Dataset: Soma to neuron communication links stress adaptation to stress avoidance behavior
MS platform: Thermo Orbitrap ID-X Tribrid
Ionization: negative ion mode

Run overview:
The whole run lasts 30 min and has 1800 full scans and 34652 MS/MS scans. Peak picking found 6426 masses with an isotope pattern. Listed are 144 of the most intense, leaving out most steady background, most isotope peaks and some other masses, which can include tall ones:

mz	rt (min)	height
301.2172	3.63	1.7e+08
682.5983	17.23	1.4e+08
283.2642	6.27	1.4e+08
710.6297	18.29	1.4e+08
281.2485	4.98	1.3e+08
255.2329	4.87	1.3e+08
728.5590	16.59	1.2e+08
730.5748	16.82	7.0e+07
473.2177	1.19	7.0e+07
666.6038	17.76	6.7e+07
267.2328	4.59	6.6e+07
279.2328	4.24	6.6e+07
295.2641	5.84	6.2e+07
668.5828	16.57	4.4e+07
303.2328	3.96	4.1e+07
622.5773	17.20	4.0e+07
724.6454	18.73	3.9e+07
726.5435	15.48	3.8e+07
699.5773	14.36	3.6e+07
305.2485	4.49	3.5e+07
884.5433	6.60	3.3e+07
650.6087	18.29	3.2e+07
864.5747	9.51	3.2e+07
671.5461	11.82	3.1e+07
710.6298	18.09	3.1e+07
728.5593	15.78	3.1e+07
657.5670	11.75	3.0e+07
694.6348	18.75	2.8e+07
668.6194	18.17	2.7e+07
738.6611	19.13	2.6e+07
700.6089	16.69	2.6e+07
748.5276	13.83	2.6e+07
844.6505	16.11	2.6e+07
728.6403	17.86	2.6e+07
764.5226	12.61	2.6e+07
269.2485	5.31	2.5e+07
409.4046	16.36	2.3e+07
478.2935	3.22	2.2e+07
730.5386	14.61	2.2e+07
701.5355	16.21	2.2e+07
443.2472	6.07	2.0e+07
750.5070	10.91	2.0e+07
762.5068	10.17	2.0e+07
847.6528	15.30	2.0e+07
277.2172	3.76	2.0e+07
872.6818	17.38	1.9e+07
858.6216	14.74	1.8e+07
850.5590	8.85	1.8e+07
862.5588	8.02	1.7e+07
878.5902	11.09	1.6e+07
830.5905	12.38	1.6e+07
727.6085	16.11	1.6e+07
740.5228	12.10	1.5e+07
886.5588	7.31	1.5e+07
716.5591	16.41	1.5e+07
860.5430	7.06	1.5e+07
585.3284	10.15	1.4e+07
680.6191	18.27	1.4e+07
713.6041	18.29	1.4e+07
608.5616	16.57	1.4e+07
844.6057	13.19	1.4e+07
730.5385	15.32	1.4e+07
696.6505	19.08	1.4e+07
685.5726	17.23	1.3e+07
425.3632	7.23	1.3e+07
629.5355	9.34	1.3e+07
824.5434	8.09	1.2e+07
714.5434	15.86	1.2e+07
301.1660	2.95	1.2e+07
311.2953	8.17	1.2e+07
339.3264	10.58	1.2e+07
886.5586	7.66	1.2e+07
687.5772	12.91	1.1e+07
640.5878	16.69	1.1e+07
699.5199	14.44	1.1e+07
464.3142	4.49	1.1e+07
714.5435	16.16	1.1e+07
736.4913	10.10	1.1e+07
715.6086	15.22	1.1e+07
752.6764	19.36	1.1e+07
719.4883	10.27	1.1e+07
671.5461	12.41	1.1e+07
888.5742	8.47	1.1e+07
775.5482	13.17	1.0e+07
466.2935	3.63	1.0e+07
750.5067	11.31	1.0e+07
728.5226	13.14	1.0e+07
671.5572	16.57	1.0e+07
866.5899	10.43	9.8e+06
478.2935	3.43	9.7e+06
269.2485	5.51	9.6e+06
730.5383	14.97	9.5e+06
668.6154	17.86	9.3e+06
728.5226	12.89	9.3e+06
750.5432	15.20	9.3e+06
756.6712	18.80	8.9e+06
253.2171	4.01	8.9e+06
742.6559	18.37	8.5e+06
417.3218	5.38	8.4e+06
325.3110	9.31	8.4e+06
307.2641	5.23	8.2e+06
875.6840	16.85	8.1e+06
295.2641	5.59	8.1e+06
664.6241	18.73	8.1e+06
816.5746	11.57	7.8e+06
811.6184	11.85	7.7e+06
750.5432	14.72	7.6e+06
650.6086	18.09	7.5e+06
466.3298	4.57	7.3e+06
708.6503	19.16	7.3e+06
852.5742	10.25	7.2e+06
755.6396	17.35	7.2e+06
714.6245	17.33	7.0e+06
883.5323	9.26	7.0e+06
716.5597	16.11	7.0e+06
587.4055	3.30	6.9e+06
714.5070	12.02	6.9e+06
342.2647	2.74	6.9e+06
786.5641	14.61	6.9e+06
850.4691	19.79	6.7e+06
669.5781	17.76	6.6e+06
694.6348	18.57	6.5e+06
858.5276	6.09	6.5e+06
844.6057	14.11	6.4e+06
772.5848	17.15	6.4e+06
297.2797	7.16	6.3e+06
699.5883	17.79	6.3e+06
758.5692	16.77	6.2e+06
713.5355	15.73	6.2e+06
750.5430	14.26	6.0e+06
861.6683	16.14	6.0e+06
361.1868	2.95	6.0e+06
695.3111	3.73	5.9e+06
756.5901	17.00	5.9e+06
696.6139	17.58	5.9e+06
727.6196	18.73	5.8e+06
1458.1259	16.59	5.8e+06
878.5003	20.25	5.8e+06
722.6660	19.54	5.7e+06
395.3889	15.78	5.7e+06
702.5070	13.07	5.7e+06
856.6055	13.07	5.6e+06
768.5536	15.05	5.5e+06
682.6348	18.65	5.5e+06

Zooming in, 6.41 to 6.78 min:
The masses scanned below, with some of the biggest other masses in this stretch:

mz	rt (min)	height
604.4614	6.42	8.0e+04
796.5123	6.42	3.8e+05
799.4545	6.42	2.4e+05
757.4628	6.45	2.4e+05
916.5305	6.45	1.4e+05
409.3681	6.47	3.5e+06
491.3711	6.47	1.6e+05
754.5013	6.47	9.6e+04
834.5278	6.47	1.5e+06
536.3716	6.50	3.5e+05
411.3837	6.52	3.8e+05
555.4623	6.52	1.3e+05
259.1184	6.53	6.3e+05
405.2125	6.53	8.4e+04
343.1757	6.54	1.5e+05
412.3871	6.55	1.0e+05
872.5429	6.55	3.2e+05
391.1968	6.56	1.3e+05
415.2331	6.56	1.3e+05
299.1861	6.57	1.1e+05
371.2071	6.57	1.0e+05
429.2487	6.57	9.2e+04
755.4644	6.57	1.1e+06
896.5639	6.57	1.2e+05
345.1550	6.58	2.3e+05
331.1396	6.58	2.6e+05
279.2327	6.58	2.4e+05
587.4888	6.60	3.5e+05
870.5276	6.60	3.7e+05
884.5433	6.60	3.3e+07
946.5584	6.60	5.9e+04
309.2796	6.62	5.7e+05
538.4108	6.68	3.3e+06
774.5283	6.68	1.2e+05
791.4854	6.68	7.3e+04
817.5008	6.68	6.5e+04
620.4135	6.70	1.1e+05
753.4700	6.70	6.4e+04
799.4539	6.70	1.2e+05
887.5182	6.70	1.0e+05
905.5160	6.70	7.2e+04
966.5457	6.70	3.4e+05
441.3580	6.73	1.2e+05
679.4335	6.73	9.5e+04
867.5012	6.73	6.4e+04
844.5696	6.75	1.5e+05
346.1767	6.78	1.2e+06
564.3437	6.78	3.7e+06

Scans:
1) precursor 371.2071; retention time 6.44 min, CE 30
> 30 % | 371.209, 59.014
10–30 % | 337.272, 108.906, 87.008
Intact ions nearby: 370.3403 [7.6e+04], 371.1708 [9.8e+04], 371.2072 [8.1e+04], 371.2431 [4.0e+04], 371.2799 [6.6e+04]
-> Ion formula C19H31O7-; adduct and structure open.
Peak formulas, by exact mass:
  m/z 59.014 C2H3O2-
  m/z 87.008 C3H3O3-
  m/z 371.209 C19H31O7- precursor

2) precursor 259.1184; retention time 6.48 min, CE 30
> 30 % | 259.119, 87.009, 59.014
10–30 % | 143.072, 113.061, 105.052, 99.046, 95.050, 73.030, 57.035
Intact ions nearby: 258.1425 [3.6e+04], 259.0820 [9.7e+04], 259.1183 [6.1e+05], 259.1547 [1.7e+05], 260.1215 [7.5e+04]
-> Ion formula C12H19O6-; adduct and structure open.
Peak formulas, by exact mass:
  m/z 57.035 C3H5O-
  m/z 59.014 C2H3O2-
  m/z 73.030 C3H5O2-
  m/z 87.009 C3H3O3-
  m/z 95.050 C6H7O-
  m/z 99.046 C5H7O2-
  m/z 113.061 C6H9O2-
  m/z 143.072 C7H11O3-
  m/z 259.119 C12H19O6- precursor

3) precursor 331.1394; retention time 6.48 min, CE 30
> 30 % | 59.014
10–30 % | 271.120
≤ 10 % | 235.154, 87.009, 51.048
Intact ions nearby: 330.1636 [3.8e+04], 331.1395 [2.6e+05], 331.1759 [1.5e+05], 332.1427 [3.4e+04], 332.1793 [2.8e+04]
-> Ion formula C15H23O8-; adduct and structure open.
Peak formulas, by exact mass:
  m/z 59.014 C2H3O2-
  m/z 87.009 C3H3O3-

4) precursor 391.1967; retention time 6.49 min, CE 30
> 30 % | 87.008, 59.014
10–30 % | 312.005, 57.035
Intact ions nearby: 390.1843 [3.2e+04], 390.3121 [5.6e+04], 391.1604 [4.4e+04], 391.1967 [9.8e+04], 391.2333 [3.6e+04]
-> Ion formula C18H31O9-; adduct and structure open.
Peak formulas, by exact mass:
  m/z 57.035 C3H5O-
  m/z 59.014 C2H3O2-
  m/z 87.008 C3H3O3-

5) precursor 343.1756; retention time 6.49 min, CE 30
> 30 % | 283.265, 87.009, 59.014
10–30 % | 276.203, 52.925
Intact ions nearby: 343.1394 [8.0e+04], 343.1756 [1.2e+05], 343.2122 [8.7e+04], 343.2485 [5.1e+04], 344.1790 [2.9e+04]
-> Ion formula C17H27O7-; adduct and structure open.
Peak formulas, by exact mass:
  m/z 59.014 C2H3O2-
  m/z 87.009 C3H3O3-

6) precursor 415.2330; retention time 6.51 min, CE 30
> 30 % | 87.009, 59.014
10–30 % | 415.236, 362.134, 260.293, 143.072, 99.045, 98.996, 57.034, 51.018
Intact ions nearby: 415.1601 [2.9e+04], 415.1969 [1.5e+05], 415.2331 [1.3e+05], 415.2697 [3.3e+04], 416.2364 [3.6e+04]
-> Ion formula C21H35O8-; adduct and structure open.
Peak formulas, by exact mass:
  m/z 57.034 C3H5O-
  m/z 59.014 C2H3O2-
  m/z 87.009 C3H3O3-
  m/z 99.045 C5H7O2-
  m/z 143.072 C7H11O3-
  m/z 415.236 C21H35O8- precursor

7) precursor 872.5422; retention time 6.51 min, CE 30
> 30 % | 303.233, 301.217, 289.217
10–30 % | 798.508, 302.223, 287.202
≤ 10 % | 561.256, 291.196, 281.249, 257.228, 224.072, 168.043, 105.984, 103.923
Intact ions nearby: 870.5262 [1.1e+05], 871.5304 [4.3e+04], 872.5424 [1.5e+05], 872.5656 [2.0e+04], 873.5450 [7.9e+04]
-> Lipid: PC 39:9 (C47H76NO8P, [M+CH3COO]-).
Peak formulas, by exact mass:
  m/z 168.043 C4H11NO4P-
  m/z 224.072 C14H10NO2-
  m/z 257.228 C19H29-
  m/z 281.249 C18H33O2-
  m/z 287.202 C19H27O2-
  m/z 289.217 C19H29O2-
  m/z 291.196 C18H27O3-
  m/z 301.217 C20H29O2-
  m/z 303.233 C20H31O2-
  m/z 798.508 C46H73NO8P-

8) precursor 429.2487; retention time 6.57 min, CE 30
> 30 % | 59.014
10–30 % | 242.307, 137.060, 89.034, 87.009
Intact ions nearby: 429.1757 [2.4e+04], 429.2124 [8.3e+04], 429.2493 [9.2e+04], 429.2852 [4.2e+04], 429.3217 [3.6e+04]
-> Ion formula C22H37O8-; adduct and structure open.
Peak formulas, by exact mass:
  m/z 59.014 C2H3O2-
  m/z 87.009 C3H3O3-
  m/z 137.060 C8H9O2-

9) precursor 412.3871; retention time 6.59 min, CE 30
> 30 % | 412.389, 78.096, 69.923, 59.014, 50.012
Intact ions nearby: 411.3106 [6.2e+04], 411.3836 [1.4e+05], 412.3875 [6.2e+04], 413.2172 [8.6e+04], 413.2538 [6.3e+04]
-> Tentative composition C26H51O3-. What was isolated is the M+1 isotope of that ion. The spectrum may be mixed.

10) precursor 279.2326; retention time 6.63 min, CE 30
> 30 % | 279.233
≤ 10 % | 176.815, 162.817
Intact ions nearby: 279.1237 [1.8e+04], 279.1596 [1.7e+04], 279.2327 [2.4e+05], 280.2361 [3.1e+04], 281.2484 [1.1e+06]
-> Ion formula C18H31O2-; adduct and structure open. Possibly formed in the source.

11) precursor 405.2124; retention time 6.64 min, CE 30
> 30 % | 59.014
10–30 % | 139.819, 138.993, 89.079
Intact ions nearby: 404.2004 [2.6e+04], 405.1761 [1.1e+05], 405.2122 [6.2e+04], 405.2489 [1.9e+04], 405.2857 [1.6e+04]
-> Tentative composition C19H33O9-. The spectrum may be mixed.
Peak formulas, by exact mass:
  m/z 59.014 C2H3O2-

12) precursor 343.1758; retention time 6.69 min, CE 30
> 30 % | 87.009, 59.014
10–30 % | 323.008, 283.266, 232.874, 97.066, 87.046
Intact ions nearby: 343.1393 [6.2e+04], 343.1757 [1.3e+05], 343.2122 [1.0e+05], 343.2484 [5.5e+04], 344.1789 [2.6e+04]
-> Ion formula C17H27O7-; adduct and structure open. This scan alone may not settle the call. The spectrum may be mixed.
Peak formulas, by exact mass:
  m/z 59.014 C2H3O2-
  m/z 87.009 C3H3O3-
  m/z 87.046 C4H7O2-
  m/z 97.066 C6H9O-

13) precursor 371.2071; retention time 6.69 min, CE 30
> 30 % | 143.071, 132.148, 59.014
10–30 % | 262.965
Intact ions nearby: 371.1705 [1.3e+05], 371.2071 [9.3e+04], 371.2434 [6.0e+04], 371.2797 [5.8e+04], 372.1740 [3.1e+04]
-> Ion formula C19H31O7-; adduct and structure open.
Peak formulas, by exact mass:
  m/z 59.014 C2H3O2-
  m/z 143.071 C7H11O3-

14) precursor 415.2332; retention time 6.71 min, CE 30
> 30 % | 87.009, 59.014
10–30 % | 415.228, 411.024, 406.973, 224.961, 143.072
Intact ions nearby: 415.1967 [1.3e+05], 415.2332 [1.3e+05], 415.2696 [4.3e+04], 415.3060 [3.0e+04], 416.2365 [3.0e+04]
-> Ion formula C21H35O8-; adduct and structure open.
Peak formulas, by exact mass:
  m/z 59.014 C2H3O2-
  m/z 87.009 C3H3O3-
  m/z 143.072 C7H11O3-

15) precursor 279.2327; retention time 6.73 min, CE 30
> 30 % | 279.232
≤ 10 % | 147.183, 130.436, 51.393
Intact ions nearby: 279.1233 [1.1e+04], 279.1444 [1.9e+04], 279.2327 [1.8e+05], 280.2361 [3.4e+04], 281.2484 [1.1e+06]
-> Ion formula C18H31O2-; adduct and structure open. Possibly formed in the source.

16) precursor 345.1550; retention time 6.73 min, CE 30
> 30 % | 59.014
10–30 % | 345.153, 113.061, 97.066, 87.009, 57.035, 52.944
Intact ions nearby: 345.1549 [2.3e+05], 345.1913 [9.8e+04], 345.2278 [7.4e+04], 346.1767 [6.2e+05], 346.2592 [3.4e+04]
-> Ion formula C16H25O8-; adduct and structure open.
Peak formulas, by exact mass:
  m/z 57.035 C3H5O-
  m/z 59.014 C2H3O2-
  m/z 87.009 C3H3O3-
  m/z 97.066 C6H9O-
  m/z 113.061 C6H9O2-
  m/z 345.153 C16H25O8- precursor

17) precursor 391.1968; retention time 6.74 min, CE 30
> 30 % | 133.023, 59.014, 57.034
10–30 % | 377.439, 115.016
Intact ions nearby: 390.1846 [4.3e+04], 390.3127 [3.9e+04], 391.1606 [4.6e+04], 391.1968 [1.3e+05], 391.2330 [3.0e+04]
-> Tentative composition C18H31O9-.
Peak formulas, by exact mass:
  m/z 57.034 C3H5O-
  m/z 59.014 C2H3O2-

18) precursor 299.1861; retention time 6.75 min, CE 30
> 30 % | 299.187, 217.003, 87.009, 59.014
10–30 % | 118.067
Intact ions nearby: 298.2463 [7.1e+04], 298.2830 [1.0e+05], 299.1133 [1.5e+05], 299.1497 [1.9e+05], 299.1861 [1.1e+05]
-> Tentative composition C16H27O5-. The spectrum may be mixed.
Peak formulas, by exact mass:
  m/z 59.014 C2H3O2-
  m/z 87.009 C3H3O3-
  m/z 299.187 C16H27O5- precursor

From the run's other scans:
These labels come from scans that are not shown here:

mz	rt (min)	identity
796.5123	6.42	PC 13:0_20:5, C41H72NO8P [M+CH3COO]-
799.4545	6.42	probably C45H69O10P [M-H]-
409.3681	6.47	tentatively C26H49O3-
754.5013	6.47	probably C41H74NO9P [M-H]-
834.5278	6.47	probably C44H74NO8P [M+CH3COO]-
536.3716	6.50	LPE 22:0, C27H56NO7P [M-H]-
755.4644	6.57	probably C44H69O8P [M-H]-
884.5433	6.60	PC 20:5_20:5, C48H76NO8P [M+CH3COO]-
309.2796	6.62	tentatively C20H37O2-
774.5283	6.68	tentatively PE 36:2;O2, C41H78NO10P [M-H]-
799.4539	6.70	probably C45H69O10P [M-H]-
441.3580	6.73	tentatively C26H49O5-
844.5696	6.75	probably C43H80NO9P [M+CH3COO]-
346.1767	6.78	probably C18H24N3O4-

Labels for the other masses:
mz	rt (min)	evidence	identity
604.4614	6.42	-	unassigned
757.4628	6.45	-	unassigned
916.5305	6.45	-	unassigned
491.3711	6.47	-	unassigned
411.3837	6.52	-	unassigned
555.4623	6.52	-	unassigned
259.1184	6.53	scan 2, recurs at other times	C12H19O6- (perhaps background, or a peak's tail)
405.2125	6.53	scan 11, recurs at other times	tentatively C19H33O9- (the spectrum may be mixed) (perhaps background, or a peak's tail)
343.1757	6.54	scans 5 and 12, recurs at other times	C17H27O7- (perhaps background, or a peak's tail)
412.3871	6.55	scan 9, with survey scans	probably an isotope peak of 411.3837
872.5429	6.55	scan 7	PC 39:9, C47H76NO8P [M+CH3COO]-
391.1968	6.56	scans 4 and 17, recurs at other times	C18H31O9- (perhaps background, or a peak's tail)
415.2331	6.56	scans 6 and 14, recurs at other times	C21H35O8- (perhaps background, or a peak's tail)
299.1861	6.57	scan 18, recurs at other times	tentatively C16H27O5- (the spectrum may be mixed) (perhaps background, or a peak's tail)
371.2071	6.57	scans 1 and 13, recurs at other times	C19H31O7- (perhaps background, or a peak's tail)
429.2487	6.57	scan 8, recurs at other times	C22H37O8- (perhaps background, or a peak's tail)
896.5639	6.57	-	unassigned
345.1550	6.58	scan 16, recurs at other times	C16H25O8- (perhaps background, or a peak's tail)
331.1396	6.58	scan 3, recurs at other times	C15H23O8- (perhaps background, or a peak's tail)
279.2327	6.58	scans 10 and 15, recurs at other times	probably C18H31O2- (perhaps background, or a peak's tail)
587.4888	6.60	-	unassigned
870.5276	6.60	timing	probably [M+HCOO]- of the molecule that gives 884.5433 (PC 20:5_20:5)
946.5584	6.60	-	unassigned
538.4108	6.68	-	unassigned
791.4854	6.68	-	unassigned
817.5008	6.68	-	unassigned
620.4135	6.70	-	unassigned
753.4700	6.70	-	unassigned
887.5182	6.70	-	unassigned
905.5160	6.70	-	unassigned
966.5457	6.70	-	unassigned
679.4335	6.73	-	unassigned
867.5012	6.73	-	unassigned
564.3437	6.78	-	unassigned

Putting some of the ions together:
- At 6.60 min, 2 masses probably come from one molecule, PC 20:5_20:5 (C48H76NO8P): 884.5433 [M+CH3COO]- and 870.5276 [M+HCOO]-.